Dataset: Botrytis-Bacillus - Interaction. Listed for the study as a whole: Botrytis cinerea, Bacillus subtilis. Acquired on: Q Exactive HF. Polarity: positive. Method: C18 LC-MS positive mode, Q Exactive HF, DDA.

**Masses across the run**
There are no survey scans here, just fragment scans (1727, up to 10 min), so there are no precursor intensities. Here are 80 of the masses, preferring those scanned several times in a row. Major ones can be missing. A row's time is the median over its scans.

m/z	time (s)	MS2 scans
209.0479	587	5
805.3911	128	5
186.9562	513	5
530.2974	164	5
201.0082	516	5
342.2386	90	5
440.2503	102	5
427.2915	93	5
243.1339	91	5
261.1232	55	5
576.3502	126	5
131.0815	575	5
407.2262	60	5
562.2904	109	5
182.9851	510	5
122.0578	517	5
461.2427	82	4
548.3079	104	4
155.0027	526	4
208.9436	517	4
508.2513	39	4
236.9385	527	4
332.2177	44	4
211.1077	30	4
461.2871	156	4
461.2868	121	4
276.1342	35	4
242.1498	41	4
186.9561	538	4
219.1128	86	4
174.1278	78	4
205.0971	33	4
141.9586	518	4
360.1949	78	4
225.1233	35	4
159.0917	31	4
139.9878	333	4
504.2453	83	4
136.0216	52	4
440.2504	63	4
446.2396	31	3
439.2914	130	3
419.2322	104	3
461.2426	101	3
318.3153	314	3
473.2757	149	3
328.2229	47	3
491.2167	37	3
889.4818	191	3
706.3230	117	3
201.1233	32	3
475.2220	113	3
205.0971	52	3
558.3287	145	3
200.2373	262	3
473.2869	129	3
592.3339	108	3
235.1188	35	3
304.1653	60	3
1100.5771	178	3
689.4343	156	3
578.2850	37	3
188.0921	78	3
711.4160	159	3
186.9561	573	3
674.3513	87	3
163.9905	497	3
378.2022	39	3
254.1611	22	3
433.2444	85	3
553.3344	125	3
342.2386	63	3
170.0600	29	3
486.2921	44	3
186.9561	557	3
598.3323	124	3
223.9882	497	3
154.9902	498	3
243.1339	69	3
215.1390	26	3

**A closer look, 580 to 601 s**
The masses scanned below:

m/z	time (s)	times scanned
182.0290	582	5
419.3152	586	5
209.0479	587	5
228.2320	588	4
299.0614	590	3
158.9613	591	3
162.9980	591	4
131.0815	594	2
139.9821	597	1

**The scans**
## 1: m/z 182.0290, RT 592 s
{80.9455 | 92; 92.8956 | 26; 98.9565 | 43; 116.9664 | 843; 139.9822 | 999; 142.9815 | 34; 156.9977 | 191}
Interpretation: Reads as inorganic or metal-containing ion.

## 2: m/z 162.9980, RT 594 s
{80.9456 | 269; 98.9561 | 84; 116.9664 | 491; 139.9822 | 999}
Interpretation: Reads as inorganic or metal-containing ion.

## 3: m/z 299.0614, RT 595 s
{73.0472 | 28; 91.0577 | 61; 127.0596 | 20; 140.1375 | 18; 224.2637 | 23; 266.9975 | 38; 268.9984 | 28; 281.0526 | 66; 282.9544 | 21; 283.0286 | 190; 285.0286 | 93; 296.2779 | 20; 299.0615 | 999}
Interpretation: Reads as metal adduct ion.

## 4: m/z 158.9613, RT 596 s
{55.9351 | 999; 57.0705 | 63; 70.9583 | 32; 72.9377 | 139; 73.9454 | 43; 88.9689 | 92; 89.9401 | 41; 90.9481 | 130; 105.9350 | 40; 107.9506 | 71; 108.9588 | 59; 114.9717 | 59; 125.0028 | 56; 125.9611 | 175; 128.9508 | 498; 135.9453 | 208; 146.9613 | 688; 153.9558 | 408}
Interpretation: Reads as salt cluster ion.

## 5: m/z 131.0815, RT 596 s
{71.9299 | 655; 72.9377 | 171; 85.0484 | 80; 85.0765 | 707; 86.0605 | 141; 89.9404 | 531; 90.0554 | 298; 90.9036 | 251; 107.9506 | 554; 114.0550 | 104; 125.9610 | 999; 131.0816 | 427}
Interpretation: C5H11N2O2+; most likely C5H10N2O2 as [M+H]+. No structure assigned. Much of the strong signal is not assigned to this ion.

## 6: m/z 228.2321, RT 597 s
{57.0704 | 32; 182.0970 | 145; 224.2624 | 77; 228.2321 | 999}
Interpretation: Best ion formula, uncertain: C14H30NO+. This scan alone may not settle the call.

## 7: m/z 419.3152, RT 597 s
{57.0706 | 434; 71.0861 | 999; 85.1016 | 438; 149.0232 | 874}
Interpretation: C26H43O4+; most likely C26H42O4 as [M+H]+. No structure assigned. Likely class: Benzene and substituted derivatives.
Peak formulas, by exact mass:
- 149.0232 = C8H5O3+
- 85.1016 = C6H13+
- 71.0861 = C5H11+
- 57.0706 = C4H9+

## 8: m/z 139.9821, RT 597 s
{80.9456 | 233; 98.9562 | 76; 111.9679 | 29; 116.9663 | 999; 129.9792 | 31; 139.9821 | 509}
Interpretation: Reads as inorganic or metal-containing ion.

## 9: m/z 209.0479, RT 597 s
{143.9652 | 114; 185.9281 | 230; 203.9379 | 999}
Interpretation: Reads as inorganic or metal-containing ion. This scan alone may not settle the call.

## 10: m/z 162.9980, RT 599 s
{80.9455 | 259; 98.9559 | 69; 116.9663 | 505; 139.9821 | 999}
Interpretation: Reads as inorganic or metal-containing ion.

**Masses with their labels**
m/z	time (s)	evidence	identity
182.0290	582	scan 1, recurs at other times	probably an inorganic or metal-containing ion (perhaps background, or a peak's tail)
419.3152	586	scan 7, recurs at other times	probably C26H42O4 [M+H]+ (perhaps background, or a peak's tail)
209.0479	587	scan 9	probably an inorganic or metal-containing ion
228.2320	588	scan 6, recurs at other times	tentatively C14H30NO+ (perhaps background, or a peak's tail)
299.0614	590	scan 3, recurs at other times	probably a metal adduct ion (perhaps background, or a peak's tail)
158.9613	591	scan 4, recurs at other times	probably a salt cluster ion (perhaps background, or a peak's tail)
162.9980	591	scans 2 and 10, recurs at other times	probably an inorganic or metal-containing ion (perhaps background, or a peak's tail)
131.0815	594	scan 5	probably C5H10N2O2 [M+H]+ (the spectrum may be mixed)
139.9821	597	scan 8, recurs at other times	probably an inorganic or metal-containing ion (perhaps background, or a peak's tail)